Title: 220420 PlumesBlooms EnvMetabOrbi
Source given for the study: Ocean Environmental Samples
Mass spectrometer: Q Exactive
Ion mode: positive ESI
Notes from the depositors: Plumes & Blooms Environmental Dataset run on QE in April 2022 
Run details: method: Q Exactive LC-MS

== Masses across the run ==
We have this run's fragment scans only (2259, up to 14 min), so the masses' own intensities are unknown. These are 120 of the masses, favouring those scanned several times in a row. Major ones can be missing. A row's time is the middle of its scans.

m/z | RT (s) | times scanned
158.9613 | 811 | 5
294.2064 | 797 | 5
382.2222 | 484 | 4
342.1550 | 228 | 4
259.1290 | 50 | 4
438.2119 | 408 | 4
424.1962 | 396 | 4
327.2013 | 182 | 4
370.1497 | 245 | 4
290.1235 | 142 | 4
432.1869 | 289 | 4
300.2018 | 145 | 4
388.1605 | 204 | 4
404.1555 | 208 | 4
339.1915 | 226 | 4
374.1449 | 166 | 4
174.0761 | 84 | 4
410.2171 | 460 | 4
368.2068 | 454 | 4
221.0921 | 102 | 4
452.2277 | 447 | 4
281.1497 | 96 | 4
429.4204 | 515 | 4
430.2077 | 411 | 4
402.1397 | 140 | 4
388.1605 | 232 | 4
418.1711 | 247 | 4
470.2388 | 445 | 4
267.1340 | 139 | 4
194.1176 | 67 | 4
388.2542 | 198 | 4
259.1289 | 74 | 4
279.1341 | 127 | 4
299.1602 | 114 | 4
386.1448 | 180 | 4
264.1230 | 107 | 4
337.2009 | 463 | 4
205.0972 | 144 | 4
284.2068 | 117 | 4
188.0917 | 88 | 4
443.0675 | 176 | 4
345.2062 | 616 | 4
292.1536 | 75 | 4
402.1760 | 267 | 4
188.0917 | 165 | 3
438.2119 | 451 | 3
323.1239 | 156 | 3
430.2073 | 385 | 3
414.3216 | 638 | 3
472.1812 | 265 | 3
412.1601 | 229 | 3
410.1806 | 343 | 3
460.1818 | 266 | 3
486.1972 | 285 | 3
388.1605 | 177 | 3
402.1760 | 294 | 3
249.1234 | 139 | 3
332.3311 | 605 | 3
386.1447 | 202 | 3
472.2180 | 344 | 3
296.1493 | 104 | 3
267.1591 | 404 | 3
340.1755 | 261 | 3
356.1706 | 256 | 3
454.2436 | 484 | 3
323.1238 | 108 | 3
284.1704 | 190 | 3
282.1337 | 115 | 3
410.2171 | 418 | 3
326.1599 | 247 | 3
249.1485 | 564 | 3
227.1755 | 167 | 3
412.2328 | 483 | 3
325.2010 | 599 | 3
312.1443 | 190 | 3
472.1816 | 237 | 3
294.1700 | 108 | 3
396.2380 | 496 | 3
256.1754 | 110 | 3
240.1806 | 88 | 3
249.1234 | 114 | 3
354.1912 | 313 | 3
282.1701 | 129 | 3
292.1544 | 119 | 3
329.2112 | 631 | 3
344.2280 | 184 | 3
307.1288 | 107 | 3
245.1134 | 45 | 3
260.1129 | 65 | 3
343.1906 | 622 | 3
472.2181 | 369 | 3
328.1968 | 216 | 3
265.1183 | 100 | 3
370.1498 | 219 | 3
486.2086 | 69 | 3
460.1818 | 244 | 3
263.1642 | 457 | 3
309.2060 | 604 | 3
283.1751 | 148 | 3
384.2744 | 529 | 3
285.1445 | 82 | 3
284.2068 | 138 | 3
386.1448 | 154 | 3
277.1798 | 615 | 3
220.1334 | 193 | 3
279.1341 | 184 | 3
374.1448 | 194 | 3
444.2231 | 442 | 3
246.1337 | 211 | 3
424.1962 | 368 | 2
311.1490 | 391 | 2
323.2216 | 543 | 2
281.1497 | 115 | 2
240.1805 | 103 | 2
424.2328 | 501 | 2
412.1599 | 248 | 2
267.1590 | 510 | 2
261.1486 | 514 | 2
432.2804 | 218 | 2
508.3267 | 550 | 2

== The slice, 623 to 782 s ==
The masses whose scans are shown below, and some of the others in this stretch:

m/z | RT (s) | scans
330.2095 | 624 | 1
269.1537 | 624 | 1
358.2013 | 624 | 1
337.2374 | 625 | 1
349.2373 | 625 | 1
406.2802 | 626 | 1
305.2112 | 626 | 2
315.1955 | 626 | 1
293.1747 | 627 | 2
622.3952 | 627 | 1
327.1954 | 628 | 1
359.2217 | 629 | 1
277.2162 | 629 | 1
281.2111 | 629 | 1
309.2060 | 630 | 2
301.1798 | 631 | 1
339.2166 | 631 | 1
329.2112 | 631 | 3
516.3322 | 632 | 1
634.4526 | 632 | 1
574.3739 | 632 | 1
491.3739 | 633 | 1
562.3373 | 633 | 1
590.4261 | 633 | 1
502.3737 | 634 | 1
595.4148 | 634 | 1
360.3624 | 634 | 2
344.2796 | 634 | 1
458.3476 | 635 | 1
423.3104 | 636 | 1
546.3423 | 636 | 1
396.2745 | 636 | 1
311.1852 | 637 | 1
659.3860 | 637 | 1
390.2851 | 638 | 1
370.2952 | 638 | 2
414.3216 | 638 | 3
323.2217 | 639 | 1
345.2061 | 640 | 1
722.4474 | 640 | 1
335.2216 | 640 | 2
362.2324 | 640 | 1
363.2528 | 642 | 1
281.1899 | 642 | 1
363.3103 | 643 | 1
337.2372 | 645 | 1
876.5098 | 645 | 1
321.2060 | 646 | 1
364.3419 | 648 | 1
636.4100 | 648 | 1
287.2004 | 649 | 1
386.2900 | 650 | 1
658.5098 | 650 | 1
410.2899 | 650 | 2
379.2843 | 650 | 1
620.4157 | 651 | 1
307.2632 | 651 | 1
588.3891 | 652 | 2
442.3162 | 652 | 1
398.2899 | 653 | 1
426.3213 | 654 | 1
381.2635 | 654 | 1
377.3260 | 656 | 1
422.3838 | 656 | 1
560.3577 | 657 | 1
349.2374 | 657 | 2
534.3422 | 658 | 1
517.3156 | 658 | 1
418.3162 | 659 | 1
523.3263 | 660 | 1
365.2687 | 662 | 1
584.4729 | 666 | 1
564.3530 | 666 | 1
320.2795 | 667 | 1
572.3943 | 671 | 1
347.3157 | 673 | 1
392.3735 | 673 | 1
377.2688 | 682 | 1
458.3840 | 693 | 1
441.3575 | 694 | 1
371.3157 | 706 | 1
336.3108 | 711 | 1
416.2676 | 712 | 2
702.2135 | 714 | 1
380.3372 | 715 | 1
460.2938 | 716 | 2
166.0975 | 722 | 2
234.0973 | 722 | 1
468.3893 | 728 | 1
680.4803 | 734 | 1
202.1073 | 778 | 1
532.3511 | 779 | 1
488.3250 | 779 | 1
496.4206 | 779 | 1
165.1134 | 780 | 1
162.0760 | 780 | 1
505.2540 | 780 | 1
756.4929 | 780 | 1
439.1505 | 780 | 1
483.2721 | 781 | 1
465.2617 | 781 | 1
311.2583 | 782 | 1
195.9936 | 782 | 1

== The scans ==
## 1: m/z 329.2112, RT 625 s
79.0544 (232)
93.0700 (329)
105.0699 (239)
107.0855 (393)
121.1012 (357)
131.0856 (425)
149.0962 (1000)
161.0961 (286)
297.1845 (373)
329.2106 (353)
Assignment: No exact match. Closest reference: 4-Androsten-11beta-ol-3,17-dione, CC12CC(O)C3C(CCC4=CC(=O)CCC43C)C1CCC2=O ([M+H]+ 303.1955), shifted by +26.0157 (+C2H2). Ion C21H29O3+, neutral C21H28O3. The scaffold is a hypothesis.
Assigned peaks:
  m/z 79.0544 C6H7+
  m/z 93.0700 C7H9+
  m/z 105.0699 C8H9+
  m/z 107.0855 C8H11+
  m/z 121.1012 C9H13+
  m/z 131.0856 C10H11+
  m/z 149.0962 C10H13O+
  m/z 161.0961 C11H13O+
  m/z 329.2106 precursor

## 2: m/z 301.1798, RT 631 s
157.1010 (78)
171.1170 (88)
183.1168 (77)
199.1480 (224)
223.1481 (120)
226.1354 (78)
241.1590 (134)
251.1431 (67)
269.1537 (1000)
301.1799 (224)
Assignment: Ion formula C19H25O3+; adduct and structure open.
Assigned peaks:
  m/z 157.1010 C12H13+
  m/z 171.1170 C13H15+
  m/z 183.1168 C14H15+
  m/z 199.1480 C15H19+
  m/z 223.1481 C17H19+
  m/z 241.1590 C17H21O+
  m/z 251.1431 C18H19O+
  m/z 269.1537 C18H21O2+
  m/z 301.1799 precursor

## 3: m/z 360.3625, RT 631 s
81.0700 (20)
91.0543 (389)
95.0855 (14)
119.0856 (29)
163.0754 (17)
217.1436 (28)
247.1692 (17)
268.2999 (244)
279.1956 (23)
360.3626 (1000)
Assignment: Cetalkonium, CCCCCCCCCCCCCCCC[N+](C)(C)Cc1ccccc1 or a close isomer (C25H46N, [M]+). Likely class: Benzene and substituted derivatives.
Assigned peaks:
  m/z 81.0700 C6H9+
  m/z 91.0543 C7H7+
  m/z 119.0856 C9H11+
  m/z 268.2999 C18H38N+
  m/z 360.3626 precursor

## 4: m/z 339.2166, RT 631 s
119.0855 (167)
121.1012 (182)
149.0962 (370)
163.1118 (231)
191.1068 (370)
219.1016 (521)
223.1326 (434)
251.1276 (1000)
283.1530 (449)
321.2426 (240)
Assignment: C19H31O5+; most likely C19H30O5 as [M+H]+. No structure assigned.
Assigned peaks:
  m/z 119.0855 C9H11+
  m/z 121.1012 C9H13+
  m/z 149.0962 C10H13O+
  m/z 163.1118 C11H15O+
  m/z 191.1068 C12H15O2+
  m/z 223.1326 C13H19O3+
  m/z 251.1276 C14H19O4+

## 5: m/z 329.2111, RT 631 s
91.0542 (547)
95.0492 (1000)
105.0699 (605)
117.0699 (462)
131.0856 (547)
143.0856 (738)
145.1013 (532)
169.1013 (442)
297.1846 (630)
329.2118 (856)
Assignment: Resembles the [M+H]+ spectrum of 9-hydroxy-1,4a-dimethyl-7-propan-2-yl-2,3,4,9,10,10a-hexahydrophenanthrene-1-carboxylic acid (CC(C)c1ccc2c(c1)C(O)CC1C(C)(C(=O)O)CCCC21C, m/z 317.2111); the precursor differs by +C. So [M+H]+ of C21H28O3. The scaffold is a hypothesis.
Assigned peaks:
  m/z 91.0542 C7H7+
  m/z 95.0492 C6H7O+
  m/z 105.0699 C8H9+
  m/z 117.0699 C9H9+
  m/z 131.0856 C10H11+
  m/z 143.0856 C11H11+
  m/z 145.1013 C11H13+
  m/z 169.1013 C13H13+
  m/z 329.2118 precursor

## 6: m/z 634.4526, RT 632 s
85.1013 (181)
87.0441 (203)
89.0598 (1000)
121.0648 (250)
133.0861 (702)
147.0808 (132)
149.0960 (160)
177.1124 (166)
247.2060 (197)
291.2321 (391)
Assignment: Formula C33H60O10, ion [M+NH4]+. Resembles Nonoxynol-9 (CCCCCCCCCc1ccc(OCCOCCOCCOCCOCCOCCOCCOCCOCCO)cc1) but not peak for peak; possibly an isomer. Compound class: Benzenoids > Phenol ethers.
Assigned peaks:
  m/z 85.1013 C6H13+
  m/z 87.0441 C4H7O2+
  m/z 89.0598 C4H9O2+
  m/z 121.0648 C8H9O+
  m/z 133.0861 C6H13O3+
  m/z 147.0808 C10H11O+
  m/z 149.0960 C10H13O+
  m/z 177.1124 C8H17O4+
  m/z 247.2060 C17H27O+
  m/z 291.2321 C19H31O2+

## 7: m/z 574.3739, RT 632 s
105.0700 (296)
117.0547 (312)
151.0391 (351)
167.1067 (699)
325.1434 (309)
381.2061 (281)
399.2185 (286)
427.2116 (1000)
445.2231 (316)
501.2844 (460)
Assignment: Tentative composition C33H52NO7+.
Assigned peaks:
  m/z 105.0700 C8H9+
  m/z 117.0547 C5H9O3+
  m/z 151.0391 C8H7O3+
  m/z 167.1067 C10H15O2+
  m/z 445.2231 C25H33O7+
  m/z 501.2844 C29H41O7+

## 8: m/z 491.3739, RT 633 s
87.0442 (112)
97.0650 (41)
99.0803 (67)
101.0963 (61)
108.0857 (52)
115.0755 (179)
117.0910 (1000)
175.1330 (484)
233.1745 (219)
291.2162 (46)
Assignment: Tentative formulas, best first: C30H51O5+ 0.68. Under C30H51O5+: fragments: 291.2162 C15H31O5+, 233.1745 C12H25O4+, 175.1330 C9H19O3+, 117.0910 C6H13O2+, 115.0755 C6H11O2+, 101.0963 C6H13O+, 99.0803 C6H11O+, 97.0650 C6H9O+, 87.0442 C4H7O2+.

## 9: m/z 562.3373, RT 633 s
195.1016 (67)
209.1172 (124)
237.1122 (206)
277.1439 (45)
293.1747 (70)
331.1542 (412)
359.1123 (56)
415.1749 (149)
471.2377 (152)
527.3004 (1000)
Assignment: C31H48NO8+; most likely C31H44O8 as [M+NH4]+. No structure assigned.
Assigned peaks:
  m/z 195.1016 C11H15O3+
  m/z 209.1172 C12H17O3+
  m/z 237.1122 C13H17O4+
  m/z 277.1439 C16H21O4+
  m/z 293.1747 C17H25O4+
  m/z 331.1542 C19H23O5+
  m/z 527.3004 C31H43O7+

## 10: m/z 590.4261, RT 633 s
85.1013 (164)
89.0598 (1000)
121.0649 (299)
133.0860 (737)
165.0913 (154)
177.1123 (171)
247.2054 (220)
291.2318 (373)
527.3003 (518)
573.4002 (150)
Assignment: Tentatively CCCCCCCCCc1ccc(OCCOCCOCCOCCOCCOCCOCCOCCO)cc1 or a related isomer (C31H56O9, [M+NH4]+). Likely class: Phenol ethers.
Assigned peaks:
  m/z 85.1013 C6H13+
  m/z 121.0649 C8H9O+
  m/z 165.0913 C10H13O2+
  m/z 247.2054 C17H27O+
  m/z 291.2318 C19H31O2+
  m/z 573.4002 C31H57O9+
Possible structures for C31H56O9 [M+NH4]+ (probability):
  30% CCCCCCCCCc1ccc(OCCOCCOCCOCCOCCOCCOCCOCCO)cc1
  20% CCCCCCC(C)(C)c1ccc(OCCOCCOCCOCCOCCOCCOCCOCCO)cc1
  50% none of these

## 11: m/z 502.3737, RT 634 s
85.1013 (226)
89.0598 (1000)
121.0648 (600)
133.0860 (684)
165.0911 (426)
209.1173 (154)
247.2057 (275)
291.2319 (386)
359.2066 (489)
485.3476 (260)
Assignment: C27H52NO7+; most likely C27H48O7 as [M+NH4]+. No structure assigned. Likely class: Benzene and substituted derivatives.
Assigned peaks:
  m/z 85.1013 C6H13+
  m/z 121.0648 C8H9O+
  m/z 165.0911 C10H13O2+
  m/z 209.1173 C12H17O3+
  m/z 247.2057 C17H27O+
  m/z 359.2066 C18H31O7+
  m/z 485.3476 C27H49O7+
Possible structures for C27H48O7 [M+NH4]+ (probability):
  21% CCCCCCC(C)(C)c1ccc(OCCOCCOCCOCCOCCOCCO)cc1
  14% CCCCCCCCCc1ccc(OCCOCCOCCOCCOCCOCCO)cc1
  65% none of these

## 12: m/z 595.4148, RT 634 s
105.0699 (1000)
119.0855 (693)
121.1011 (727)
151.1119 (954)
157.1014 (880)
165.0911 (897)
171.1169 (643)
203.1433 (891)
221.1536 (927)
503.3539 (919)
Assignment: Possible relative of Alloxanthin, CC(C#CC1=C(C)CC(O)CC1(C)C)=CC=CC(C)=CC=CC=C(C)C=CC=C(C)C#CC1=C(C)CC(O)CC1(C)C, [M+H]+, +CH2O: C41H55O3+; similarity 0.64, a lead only. Tentative formulas, best first: C41H55O3+ 0.82. The first would be C41H54O3 as [M+H]+. Under C41H55O3+: fragments: 221.1536 C14H21O2+, 203.1433 C14H19O+, 171.1169 C13H15+, 165.0911 C10H13O2+, 157.1014 C12H13+, 151.1119 C10H15O+, 121.1011 C9H13+, 119.0855 C9H11+, 105.0699 C8H9+.

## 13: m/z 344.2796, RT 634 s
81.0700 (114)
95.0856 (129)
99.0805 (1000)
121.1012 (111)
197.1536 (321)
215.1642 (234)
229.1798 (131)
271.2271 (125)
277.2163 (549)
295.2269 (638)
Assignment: Ion formula C19H38NO4+; adduct and structure open.
Assigned peaks:
  m/z 81.0700 C6H9+
  m/z 95.0856 C7H11+
  m/z 99.0805 C6H11O+
  m/z 121.1012 C9H13+
  m/z 197.1536 C12H21O2+
  m/z 215.1642 C12H23O3+
  m/z 229.1798 C13H25O3+
  m/z 271.2271 C16H31O3+
  m/z 277.2163 C18H29O2+
  m/z 295.2269 C18H31O3+

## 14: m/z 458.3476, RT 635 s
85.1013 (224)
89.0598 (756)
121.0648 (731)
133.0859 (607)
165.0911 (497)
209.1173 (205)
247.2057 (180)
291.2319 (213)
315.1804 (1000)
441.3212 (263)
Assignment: C25H48NO6+; most likely C25H44O6 as [M+NH4]+. No structure assigned. Likely class: Benzene and substituted derivatives.
Assigned peaks:
  m/z 85.1013 C6H13+
  m/z 121.0648 C8H9O+
  m/z 165.0911 C10H13O2+
  m/z 209.1173 C12H17O3+
  m/z 247.2057 C17H27O+
  m/z 315.1804 C16H27O6+
  m/z 441.3212 C25H45O6+
Possible structures for C25H44O6 [M+NH4]+ (probability):
  28% CCCCCCC(C)(C)c1ccc(OCCOCCOCCOCCOCCO)cc1
  14% CCCCCCCCCc1ccc(OCCOCCOCCOCCOCCO)cc1
  58% none of these

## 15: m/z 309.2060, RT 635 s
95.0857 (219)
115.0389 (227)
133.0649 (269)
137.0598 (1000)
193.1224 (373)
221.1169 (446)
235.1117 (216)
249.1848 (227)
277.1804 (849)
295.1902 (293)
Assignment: C18H29O4+; most likely C18H28O4 as [M+H]+. No structure assigned.
Assigned peaks:
  m/z 95.0857 C7H11+
  m/z 115.0389 C5H7O3+
  m/z 133.0649 C9H9O+
  m/z 137.0598 C8H9O2+
  m/z 193.1224 C12H17O2+
  m/z 221.1169 C13H17O3+
  m/z 249.1848 C16H25O2+
  m/z 277.1804 C17H25O3+
  m/z 295.1902 C17H27O4+

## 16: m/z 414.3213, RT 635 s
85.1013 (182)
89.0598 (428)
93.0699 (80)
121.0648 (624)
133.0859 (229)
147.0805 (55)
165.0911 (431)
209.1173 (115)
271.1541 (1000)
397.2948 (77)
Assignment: C23H44NO5+; most likely C23H40O5 as [M+NH4]+. No structure assigned.
Assigned peaks:
  m/z 85.1013 C6H13+
  m/z 93.0699 C7H9+
  m/z 121.0648 C8H9O+
  m/z 147.0805 C10H11O+
  m/z 165.0911 C10H13O2+
  m/z 209.1173 C12H17O3+
  m/z 271.1541 C14H23O5+
  m/z 397.2948 C23H41O5+

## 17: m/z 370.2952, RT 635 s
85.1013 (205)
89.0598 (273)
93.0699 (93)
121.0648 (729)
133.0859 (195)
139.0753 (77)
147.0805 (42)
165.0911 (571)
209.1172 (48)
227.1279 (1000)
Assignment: C21H40NO4+; most likely C21H36O4 as [M+NH4]+. No structure assigned. Likely class: Phenol ethers.
Assigned peaks:
  m/z 85.1013 C6H13+
  m/z 93.0699 C7H9+
  m/z 121.0648 C8H9O+
  m/z 139.0753 C8H11O2+
  m/z 147.0805 C10H11O+
  m/z 165.0911 C10H13O2+
  m/z 227.1279 C12H19O4+
Possible structures for C21H36O4 [M+NH4]+ (probability):
  29% CCCCCCC(C)(C)c1ccc(OCCOCCOCCO)cc1
  71% none of these

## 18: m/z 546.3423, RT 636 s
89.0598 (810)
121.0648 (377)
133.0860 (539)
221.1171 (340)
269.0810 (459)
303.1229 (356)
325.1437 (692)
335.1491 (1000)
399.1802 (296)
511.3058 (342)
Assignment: Tentative composition C31H48NO7+.
Assigned peaks:
  m/z 121.0648 C8H9O+
  m/z 221.1171 C13H17O3+
  m/z 269.0810 C16H13O4+
  m/z 303.1229 C17H19O5+
  m/z 335.1491 C18H23O6+
  m/z 511.3058 C31H43O6+

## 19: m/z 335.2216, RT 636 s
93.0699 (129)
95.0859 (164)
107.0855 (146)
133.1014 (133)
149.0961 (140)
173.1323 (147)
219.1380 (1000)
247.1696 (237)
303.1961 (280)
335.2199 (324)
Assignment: C20H31O4+; most likely C20H30O4 as [M+H]+. No structure assigned.
Assigned peaks:
  m/z 93.0699 C7H9+
  m/z 95.0859 C7H11+
  m/z 107.0855 C8H11+
  m/z 133.1014 C10H13+
  m/z 149.0961 C10H13O+
  m/z 173.1323 C13H17+
  m/z 219.1380 C14H19O2+
  m/z 247.1696 C16H23O2+
  m/z 303.1961 C19H27O3+
  m/z 335.2199 precursor

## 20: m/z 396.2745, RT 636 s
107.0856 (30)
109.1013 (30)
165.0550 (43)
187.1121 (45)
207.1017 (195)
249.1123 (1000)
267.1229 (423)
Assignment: Tentative composition C22H38NO5+. Some main peaks are unassigned, so the spectrum may be mixed.

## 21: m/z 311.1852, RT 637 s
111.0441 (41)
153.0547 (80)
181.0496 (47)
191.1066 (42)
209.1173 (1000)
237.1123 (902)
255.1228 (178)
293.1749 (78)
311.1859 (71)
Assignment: C17H27O5+; most likely C17H26O5 as [M+H]+. No structure assigned.
Assigned peaks:
  m/z 111.0441 C6H7O2+
  m/z 153.0547 C8H9O3+
  m/z 181.0496 C9H9O4+
  m/z 191.1066 C12H15O2+
  m/z 209.1173 C12H17O3+
  m/z 237.1123 C13H17O4+
  m/z 255.1228 C13H19O5+
  m/z 293.1749 C17H25O4+
  m/z 311.1859 precursor

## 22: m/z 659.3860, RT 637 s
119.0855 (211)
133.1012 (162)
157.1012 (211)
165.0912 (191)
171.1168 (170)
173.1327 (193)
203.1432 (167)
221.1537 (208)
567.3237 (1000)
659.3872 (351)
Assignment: Tentative formulas, best first: C41H56O5P+ 0.26; C31H55N4O11+ 0.20. Fragments with one fitting formula: 173.1327 C13H17+, 171.1168 C13H15+, 165.0912 C10H13O2+, 157.1012 C12H13+, 133.1012 C10H13+, 119.0855 C9H11+.

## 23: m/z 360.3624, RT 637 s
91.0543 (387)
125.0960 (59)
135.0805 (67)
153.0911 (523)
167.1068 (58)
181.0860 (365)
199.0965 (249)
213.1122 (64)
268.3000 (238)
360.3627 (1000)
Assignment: Ion formula C25H46N+; adduct and structure open.

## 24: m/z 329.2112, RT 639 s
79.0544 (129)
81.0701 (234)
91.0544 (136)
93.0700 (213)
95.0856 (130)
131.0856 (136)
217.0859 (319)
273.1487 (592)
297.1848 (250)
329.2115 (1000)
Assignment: Ion formula C21H29O3+; adduct and structure open.
Assigned peaks:
  m/z 79.0544 C6H7+
  m/z 81.0701 C6H9+
  m/z 91.0544 C7H7+
  m/z 93.0700 C7H9+
  m/z 95.0856 C7H11+
  m/z 131.0856 C10H11+
  m/z 217.0859 C13H13O3+
  m/z 273.1487 C17H21O3+
  m/z 297.1848 C20H25O2+
  m/z 329.2115 precursor

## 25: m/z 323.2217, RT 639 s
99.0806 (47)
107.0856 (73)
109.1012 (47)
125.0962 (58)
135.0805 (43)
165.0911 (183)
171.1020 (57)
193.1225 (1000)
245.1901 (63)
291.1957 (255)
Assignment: C19H31O4+; most likely C19H30O4 as [M+H]+. No structure assigned.
Assigned peaks:
  m/z 99.0806 C6H11O+
  m/z 107.0856 C8H11+
  m/z 109.1012 C8H13+
  m/z 125.0962 C8H13O+
  m/z 135.0805 C9H11O+
  m/z 165.0911 C10H13O2+
  m/z 171.1020 C9H15O3+
  m/z 193.1225 C12H17O2+
  m/z 245.1901 C17H25O+
  m/z 291.1957 C18H27O3+

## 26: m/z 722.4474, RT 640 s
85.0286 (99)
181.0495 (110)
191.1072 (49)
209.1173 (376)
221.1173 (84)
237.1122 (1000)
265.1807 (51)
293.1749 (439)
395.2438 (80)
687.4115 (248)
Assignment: Tentative composition C39H64NO11+.
Assigned peaks:
  m/z 85.0286 C4H5O2+
  m/z 181.0495 C9H9O4+
  m/z 191.1072 C12H15O2+
  m/z 209.1173 C12H17O3+
  m/z 221.1173 C13H17O3+
  m/z 237.1122 C13H17O4+
  m/z 265.1807 C16H25O3+
  m/z 293.1749 C17H25O4+
  m/z 395.2438 C22H35O6+
  m/z 687.4115 C39H59O10+

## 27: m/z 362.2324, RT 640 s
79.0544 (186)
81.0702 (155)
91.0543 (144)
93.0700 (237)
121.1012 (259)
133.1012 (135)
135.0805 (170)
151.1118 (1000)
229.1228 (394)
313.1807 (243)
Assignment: C21H32NO4+; most likely C21H28O4 as [M+NH4]+. No structure assigned.
Assigned peaks:
  m/z 79.0544 C6H7+
  m/z 81.0702 C6H9+
  m/z 91.0543 C7H7+
  m/z 93.0700 C7H9+
  m/z 121.1012 C9H13+
  m/z 133.1012 C10H13+
  m/z 135.0805 C9H11O+
  m/z 151.1118 C10H15O+
  m/z 229.1228 C15H17O2+
  m/z 313.1807 C20H25O3+

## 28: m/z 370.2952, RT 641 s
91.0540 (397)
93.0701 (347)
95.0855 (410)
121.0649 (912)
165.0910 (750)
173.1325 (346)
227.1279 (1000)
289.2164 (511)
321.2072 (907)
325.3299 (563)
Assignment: C21H40NO4+; most likely C21H36O4 as [M+NH4]+. No structure assigned.
Assigned peaks:
  m/z 91.0540 C7H7+
  m/z 93.0701 C7H9+
  m/z 95.0855 C7H11+
  m/z 121.0649 C8H9O+
  m/z 165.0910 C10H13O2+
  m/z 173.1325 C13H17+
  m/z 227.1279 C12H19O4+
  m/z 289.2164 C19H29O2+

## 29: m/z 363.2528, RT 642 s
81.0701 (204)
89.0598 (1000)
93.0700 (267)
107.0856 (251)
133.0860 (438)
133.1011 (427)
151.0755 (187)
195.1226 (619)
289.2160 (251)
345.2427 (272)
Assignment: C22H35O4+; most likely C22H34O4 as [M+H]+. No structure assigned.
Assigned peaks:
  m/z 81.0701 C6H9+
  m/z 93.0700 C7H9+
  m/z 107.0856 C8H11+
  m/z 133.1011 C10H13+
  m/z 151.0755 C9H11O2+
  m/z 289.2160 C19H29O2+
  m/z 345.2427 C22H33O3+

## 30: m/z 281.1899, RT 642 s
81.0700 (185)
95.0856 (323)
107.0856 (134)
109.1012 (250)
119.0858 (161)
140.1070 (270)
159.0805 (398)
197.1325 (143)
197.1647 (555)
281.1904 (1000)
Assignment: Ion formula C20H25O+; adduct and structure open.
Assigned peaks:
  m/z 81.0700 C6H9+
  m/z 95.0856 C7H11+
  m/z 107.0856 C8H11+
  m/z 109.1012 C8H13+
  m/z 119.0858 C9H11+
  m/z 159.0805 C11H11O+
  m/z 197.1325 C15H17+
  m/z 281.1904 precursor

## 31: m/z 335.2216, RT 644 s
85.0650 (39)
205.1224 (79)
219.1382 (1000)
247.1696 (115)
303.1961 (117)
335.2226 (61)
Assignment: C20H31O4+; most likely C20H30O4 as [M+H]+. No structure assigned.
Assigned peaks:
  m/z 205.1224 C13H17O2+
  m/z 219.1382 C14H19O2+
  m/z 247.1696 C16H23O2+
  m/z 303.1961 C19H27O3+
  m/z 335.2226 precursor

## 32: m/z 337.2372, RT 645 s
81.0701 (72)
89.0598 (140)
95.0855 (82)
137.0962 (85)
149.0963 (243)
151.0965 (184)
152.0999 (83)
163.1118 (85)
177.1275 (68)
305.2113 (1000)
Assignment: C20H33O4+; most likely C20H32O4 as [M+H]+. No structure assigned.
Assigned peaks:
  m/z 81.0701 C6H9+
  m/z 95.0855 C7H11+
  m/z 137.0962 C9H13O+
  m/z 149.0963 C10H13O+
  m/z 151.0965 C6H15O4+
  m/z 163.1118 C11H15O+
  m/z 177.1275 C12H17O+
  m/z 305.2113 C19H29O3+

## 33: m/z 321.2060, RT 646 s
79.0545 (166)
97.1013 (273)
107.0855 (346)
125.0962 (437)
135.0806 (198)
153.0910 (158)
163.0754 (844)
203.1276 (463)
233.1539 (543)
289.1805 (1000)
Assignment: C19H29O4+; most likely C19H28O4 as [M+H]+. No structure assigned.
Assigned peaks:
  m/z 79.0545 C6H7+
  m/z 97.1013 C7H13+
  m/z 107.0855 C8H11+
  m/z 125.0962 C8H13O+
  m/z 135.0806 C9H11O+
  m/z 153.0910 C9H13O2+
  m/z 163.0754 C10H11O2+
  m/z 203.1276 C10H19O4+
  m/z 233.1539 C15H21O2+
  m/z 289.1805 C18H25O3+

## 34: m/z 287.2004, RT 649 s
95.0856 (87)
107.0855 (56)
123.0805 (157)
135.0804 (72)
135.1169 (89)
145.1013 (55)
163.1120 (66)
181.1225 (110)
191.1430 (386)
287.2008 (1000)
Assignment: Ion formula C19H27O2+; adduct and structure open.
Assigned peaks:
  m/z 95.0856 C7H11+
  m/z 107.0855 C8H11+
  m/z 123.0805 C8H11O+
  m/z 135.0804 C9H11O+
  m/z 135.1169 C10H15+
  m/z 145.1013 C11H13+
  m/z 163.1120 C11H15O+
  m/z 181.1225 C11H17O2+
  m/z 191.1430 C13H19O+
  m/z 287.2008 precursor

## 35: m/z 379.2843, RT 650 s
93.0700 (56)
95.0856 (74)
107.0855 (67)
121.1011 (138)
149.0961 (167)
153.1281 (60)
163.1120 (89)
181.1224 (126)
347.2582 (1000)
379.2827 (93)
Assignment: Ion formula C23H39O4+; adduct and structure open.
Assigned peaks:
  m/z 93.0700 C7H9+
  m/z 95.0856 C7H11+
  m/z 107.0855 C8H11+
  m/z 121.1011 C9H13+
  m/z 149.0961 C10H13O+
  m/z 153.1281 C10H17O+
  m/z 163.1120 C11H15O+
  m/z 181.1224 C11H17O2+
  m/z 347.2582 C22H35O3+
  m/z 379.2827 precursor

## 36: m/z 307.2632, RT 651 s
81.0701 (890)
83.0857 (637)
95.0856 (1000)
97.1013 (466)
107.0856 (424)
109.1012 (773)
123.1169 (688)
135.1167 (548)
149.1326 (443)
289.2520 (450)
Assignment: C20H35O2+; most likely C20H34O2 as [M+H]+. No structure assigned.
Assigned peaks:
  m/z 81.0701 C6H9+
  m/z 83.0857 C6H11+
  m/z 95.0856 C7H11+
  m/z 97.1013 C7H13+
  m/z 107.0856 C8H11+
  m/z 109.1012 C8H13+
  m/z 123.1169 C9H15+
  m/z 135.1167 C10H15+
  m/z 149.1326 C11H17+
  m/z 289.2520 C20H33O+

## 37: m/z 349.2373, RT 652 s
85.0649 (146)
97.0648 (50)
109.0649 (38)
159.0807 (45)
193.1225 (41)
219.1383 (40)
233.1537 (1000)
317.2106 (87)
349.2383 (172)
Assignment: Ion formula C21H33O4+; adduct and structure open.
Assigned peaks:
  m/z 85.0649 C5H9O+
  m/z 97.0648 C6H9O+
  m/z 159.0807 C11H11O+
  m/z 193.1225 C12H17O2+
  m/z 233.1537 C15H21O2+
  m/z 317.2106 C20H29O3+
  m/z 349.2383 precursor

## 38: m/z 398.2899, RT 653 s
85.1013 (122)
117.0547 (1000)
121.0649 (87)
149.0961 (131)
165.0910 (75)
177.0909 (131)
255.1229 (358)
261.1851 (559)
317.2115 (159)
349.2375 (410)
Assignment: C22H40NO5+; most likely C22H36O5 as [M+NH4]+. No structure assigned.
Assigned peaks:
  m/z 85.1013 C6H13+
  m/z 117.0547 C5H9O3+
  m/z 121.0649 C8H9O+
  m/z 149.0961 C10H13O+
  m/z 165.0910 C10H13O2+
  m/z 177.0909 C11H13O2+
  m/z 255.1229 C13H19O5+
  m/z 317.2115 C20H29O3+
  m/z 349.2375 C21H33O4+

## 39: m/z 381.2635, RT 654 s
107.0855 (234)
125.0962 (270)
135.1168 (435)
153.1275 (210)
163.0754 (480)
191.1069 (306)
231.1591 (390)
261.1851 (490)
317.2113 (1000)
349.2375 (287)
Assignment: Appears at about the same time as scan 38, and the two masses fit one molecule, C22H36O5, as [M+NH4]+ there and [M+H]+ here. The ion is then C22H37O5+.
Assigned peaks:
  m/z 107.0855 C8H11+
  m/z 125.0962 C8H13O+
  m/z 135.1168 C10H15+
  m/z 153.1275 C10H17O+
  m/z 163.0754 C10H11O2+
  m/z 191.1069 C12H15O2+
  m/z 231.1591 C12H23O4+
  m/z 261.1851 C17H25O2+
  m/z 317.2113 C20H29O3+
  m/z 349.2375 C21H33O4+

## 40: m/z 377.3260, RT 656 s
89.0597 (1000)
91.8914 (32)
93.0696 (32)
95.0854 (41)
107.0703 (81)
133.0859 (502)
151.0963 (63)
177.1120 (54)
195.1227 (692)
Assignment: C21H45O5+; most likely C21H44O5 as [M+H]+. No structure assigned.
Assigned peaks:
  m/z 95.0854 C7H11+
  m/z 107.0703 C4H11O3+
  m/z 151.0963 C6H15O4+
  m/z 195.1227 C8H19O5+
Possible structures for C21H44O5 [M+H]+ (probability):
  46% 2-[2-[2-(2-tridecoxyethoxy)ethoxy]ethoxy]ethanol, CCCCCCCCCCCCCOCCOCCOCCOCCO
  3% 2-[2-[2-[2-(11-methyldodecoxy)ethoxy]ethoxy]ethoxy]ethanol, CC(C)CCCCCCCCCCOCCOCCOCCOCCO
  51% none of these

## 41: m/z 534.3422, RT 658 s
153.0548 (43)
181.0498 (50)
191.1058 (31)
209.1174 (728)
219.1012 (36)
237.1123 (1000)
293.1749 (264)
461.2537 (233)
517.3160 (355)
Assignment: C30H48NO7+; most likely C30H44O7 as [M+NH4]+. No structure assigned.
Assigned peaks:
  m/z 153.0548 C8H9O3+
  m/z 181.0498 C9H9O4+
  m/z 209.1174 C12H17O3+
  m/z 237.1123 C13H17O4+
  m/z 293.1749 C17H25O4+
  m/z 461.2537 C26H37O7+
  m/z 517.3160 C30H45O7+

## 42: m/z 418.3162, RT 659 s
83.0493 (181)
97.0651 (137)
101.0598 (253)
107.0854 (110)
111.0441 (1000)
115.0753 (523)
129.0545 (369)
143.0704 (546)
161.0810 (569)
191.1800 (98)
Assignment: C22H44NO6+; most likely C22H40O6 as [M+NH4]+. No structure assigned. Likely class: Fatty Acyls.
Assigned peaks:
  m/z 83.0493 C5H7O+
  m/z 97.0651 C6H9O+
  m/z 101.0598 C5H9O2+
  m/z 107.0854 C8H11+
  m/z 111.0441 C6H7O2+
  m/z 115.0753 C6H11O2+
  m/z 129.0545 C6H9O3+
  m/z 143.0704 C7H11O3+
  m/z 161.0810 C7H13O4+
  m/z 191.1800 C14H23+

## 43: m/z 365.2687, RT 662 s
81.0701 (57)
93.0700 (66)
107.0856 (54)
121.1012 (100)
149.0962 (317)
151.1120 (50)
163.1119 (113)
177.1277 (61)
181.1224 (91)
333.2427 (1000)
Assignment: Ion formula C22H37O4+; adduct and structure open.
Assigned peaks:
  m/z 81.0701 C6H9+
  m/z 93.0700 C7H9+
  m/z 107.0856 C8H11+
  m/z 121.1012 C9H13+
  m/z 149.0962 C10H13O+
  m/z 151.1120 C10H15O+
  m/z 163.1119 C11H15O+
  m/z 177.1277 C12H17O+
  m/z 181.1224 C11H17O2+
  m/z 333.2427 C21H33O3+

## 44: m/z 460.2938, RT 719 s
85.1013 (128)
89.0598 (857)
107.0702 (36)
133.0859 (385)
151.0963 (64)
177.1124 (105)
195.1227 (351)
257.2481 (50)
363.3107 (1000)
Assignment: C20H46NO8S+; most likely C20H42O8S as [M+NH4]+. No structure assigned. Likely class: Organic sulfuric acids and derivatives.
Assigned peaks:
  m/z 85.1013 C6H13+
  m/z 89.0598 C4H9O2+
  m/z 133.0859 C6H13O3+
  m/z 151.0963 C6H15O4+
  m/z 177.1124 C8H17O4+
  m/z 195.1227 C8H19O5+
  m/z 257.2481 C16H33O2+
  m/z 363.3107 C20H43O5+

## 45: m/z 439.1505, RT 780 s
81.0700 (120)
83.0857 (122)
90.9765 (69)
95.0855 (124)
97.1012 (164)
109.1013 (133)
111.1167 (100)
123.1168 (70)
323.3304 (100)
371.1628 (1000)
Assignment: Tentative formulas, best first: C26H24NaO5+ 0.19; C21H28O8P+ 0.12. Fragments with one fitting formula: 123.1168 C9H15+, 111.1167 C8H15+, 109.1013 C8H13+, 97.1012 C7H13+, 95.0855 C7H11+, 83.0857 C6H11+, 81.0700 C6H9+.

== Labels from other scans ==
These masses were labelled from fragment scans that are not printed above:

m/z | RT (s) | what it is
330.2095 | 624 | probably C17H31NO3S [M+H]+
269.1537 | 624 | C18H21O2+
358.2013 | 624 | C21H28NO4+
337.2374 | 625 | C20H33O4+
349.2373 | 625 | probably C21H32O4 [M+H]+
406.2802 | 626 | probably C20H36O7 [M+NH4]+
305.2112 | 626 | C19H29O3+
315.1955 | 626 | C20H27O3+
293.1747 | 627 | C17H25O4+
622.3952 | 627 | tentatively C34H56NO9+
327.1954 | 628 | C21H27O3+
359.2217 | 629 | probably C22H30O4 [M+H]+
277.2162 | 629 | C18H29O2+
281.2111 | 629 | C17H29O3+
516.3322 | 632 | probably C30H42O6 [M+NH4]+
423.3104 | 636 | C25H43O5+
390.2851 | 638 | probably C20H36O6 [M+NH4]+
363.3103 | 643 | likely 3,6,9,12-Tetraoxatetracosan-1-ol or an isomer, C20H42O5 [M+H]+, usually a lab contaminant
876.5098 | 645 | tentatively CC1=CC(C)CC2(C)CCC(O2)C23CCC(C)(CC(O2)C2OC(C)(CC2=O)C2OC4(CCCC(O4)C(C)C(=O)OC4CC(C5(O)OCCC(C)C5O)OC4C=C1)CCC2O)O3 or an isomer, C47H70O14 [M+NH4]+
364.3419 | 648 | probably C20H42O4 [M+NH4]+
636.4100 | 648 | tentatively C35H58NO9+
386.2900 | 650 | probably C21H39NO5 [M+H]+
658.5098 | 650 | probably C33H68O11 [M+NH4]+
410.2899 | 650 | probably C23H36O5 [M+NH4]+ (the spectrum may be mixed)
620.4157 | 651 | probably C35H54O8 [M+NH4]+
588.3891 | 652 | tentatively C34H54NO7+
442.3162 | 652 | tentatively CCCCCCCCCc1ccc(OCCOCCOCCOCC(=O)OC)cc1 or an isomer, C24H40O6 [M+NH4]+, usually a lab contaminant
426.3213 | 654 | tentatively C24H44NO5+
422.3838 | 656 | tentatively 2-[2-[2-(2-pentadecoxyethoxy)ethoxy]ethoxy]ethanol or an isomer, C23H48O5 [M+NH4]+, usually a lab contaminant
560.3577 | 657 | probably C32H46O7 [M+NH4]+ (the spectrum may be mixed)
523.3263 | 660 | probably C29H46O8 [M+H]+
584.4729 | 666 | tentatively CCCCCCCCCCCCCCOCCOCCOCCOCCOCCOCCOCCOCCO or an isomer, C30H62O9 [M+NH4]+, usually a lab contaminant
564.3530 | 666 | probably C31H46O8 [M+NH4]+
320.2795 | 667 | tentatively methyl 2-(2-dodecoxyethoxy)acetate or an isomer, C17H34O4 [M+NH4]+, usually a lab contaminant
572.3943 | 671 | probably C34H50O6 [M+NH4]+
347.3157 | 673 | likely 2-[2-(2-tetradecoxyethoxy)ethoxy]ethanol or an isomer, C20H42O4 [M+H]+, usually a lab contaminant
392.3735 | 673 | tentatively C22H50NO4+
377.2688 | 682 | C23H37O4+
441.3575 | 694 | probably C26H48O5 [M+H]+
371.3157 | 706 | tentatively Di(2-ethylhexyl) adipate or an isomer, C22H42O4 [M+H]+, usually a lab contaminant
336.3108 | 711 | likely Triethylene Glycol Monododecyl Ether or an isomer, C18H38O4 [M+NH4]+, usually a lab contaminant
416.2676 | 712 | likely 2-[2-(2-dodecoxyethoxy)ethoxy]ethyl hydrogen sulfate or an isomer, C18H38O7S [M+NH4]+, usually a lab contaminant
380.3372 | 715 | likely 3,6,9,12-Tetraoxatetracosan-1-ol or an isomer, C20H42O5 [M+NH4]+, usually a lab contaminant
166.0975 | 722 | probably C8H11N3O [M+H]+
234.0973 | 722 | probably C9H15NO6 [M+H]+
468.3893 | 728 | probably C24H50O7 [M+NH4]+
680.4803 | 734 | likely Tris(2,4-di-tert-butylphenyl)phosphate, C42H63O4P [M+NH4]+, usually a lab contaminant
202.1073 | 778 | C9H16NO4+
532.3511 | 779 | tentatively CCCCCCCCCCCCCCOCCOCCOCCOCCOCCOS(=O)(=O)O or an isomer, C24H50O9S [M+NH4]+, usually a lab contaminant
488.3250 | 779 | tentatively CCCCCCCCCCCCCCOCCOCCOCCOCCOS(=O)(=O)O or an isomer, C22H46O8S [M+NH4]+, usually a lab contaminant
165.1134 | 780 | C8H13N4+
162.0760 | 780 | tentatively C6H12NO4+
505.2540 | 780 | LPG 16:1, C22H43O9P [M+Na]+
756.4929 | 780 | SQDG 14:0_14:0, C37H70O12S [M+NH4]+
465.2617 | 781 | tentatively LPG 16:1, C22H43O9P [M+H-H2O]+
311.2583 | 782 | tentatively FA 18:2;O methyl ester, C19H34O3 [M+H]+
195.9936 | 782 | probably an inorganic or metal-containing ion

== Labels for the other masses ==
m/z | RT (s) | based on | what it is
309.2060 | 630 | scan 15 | probably C18H28O4 [M+H]+
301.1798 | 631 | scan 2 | C19H25O3+
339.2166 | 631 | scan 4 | probably C19H30O5 [M+H]+
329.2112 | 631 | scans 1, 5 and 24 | probably C21H28O3 [M+H]+
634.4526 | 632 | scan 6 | tentatively Nonoxynol-9 or an isomer, C33H60O10 [M+NH4]+, usually a lab contaminant
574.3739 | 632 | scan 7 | tentatively C33H52NO7+
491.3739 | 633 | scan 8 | not assigned
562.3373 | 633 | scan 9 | probably C31H44O8 [M+NH4]+
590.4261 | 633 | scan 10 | tentatively CCCCCCCCCc1ccc(OCCOCCOCCOCCOCCOCCOCCOCCO)cc1 or an isomer, C31H56O9 [M+NH4]+, usually a lab contaminant
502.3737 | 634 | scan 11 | probably C27H48O7 [M+NH4]+
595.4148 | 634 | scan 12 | not assigned
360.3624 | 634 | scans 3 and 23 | Cetalkonium or an isomer, C25H46N [M]+, usually a lab contaminant
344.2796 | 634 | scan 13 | C19H38NO4+
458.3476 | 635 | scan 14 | probably C25H44O6 [M+NH4]+
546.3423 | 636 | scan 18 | tentatively C31H48NO7+
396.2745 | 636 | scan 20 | tentatively C22H38NO5+ (the spectrum may be mixed)
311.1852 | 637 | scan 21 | probably C17H26O5 [M+H]+
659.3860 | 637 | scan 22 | not assigned
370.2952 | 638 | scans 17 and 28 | probably C21H36O4 [M+NH4]+
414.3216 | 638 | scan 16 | probably C23H40O5 [M+NH4]+
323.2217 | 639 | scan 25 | probably C19H30O4 [M+H]+
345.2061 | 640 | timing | probably [M+H]+ of the molecule that gives 362.2324 (C21H28O4)
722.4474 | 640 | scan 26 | tentatively C39H64NO11+
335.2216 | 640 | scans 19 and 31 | probably C20H30O4 [M+H]+
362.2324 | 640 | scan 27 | probably C21H28O4 [M+NH4]+
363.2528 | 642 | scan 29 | probably C22H34O4 [M+H]+
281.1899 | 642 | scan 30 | C20H25O+
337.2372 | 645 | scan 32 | probably C20H32O4 [M+H]+
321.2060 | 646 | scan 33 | probably C19H28O4 [M+H]+
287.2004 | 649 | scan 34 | C19H27O2+
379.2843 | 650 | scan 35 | C23H39O4+
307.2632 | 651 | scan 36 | probably C20H34O2 [M+H]+
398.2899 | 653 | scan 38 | probably C22H36O5 [M+NH4]+
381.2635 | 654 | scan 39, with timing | probably [M+H]+ of the molecule that gives 398.2899 (C22H36O5)
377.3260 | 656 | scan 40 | probably C21H44O5 [M+H]+
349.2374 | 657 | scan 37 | C21H33O4+
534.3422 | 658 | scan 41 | probably C30H44O7 [M+NH4]+
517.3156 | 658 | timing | probably [M+H]+ of the molecule that gives 534.3422 (C30H44O7)
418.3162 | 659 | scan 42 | probably C22H40O6 [M+NH4]+
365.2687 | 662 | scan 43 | C22H37O4+
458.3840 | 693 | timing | probably [M+NH4]+ of the molecule that gives 441.3575 (C26H48O5)
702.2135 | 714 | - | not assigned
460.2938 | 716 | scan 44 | probably C20H42O8S [M+NH4]+
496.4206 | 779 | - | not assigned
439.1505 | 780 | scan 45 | not assigned
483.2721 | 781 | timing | probably [M+H]+ of the molecule that gives 505.2540 (LPG 16:1)

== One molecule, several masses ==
- At 640 s, 2 masses probably come from one molecule, C21H28O4: 362.2324 [M+NH4]+ and 345.2061 [M+H]+.
- At 653 s, 2 masses probably come from one molecule, C22H36O5: 398.2899 [M+NH4]+ and 381.2635 [M+H]+.
- At 658 s, 2 masses probably come from one molecule, C30H44O7: 534.3422 [M+NH4]+ and 517.3156 [M+H]+.
- At 694 s, 2 masses probably come from one molecule, C26H48O5: 441.3575 [M+H]+ and 458.3840 [M+NH4]+.
- At 780 s, 2 masses probably come from one molecule, LPG 16:1 (C22H43O9P): 505.2540 [M+Na]+ and 483.2721 [M+H]+.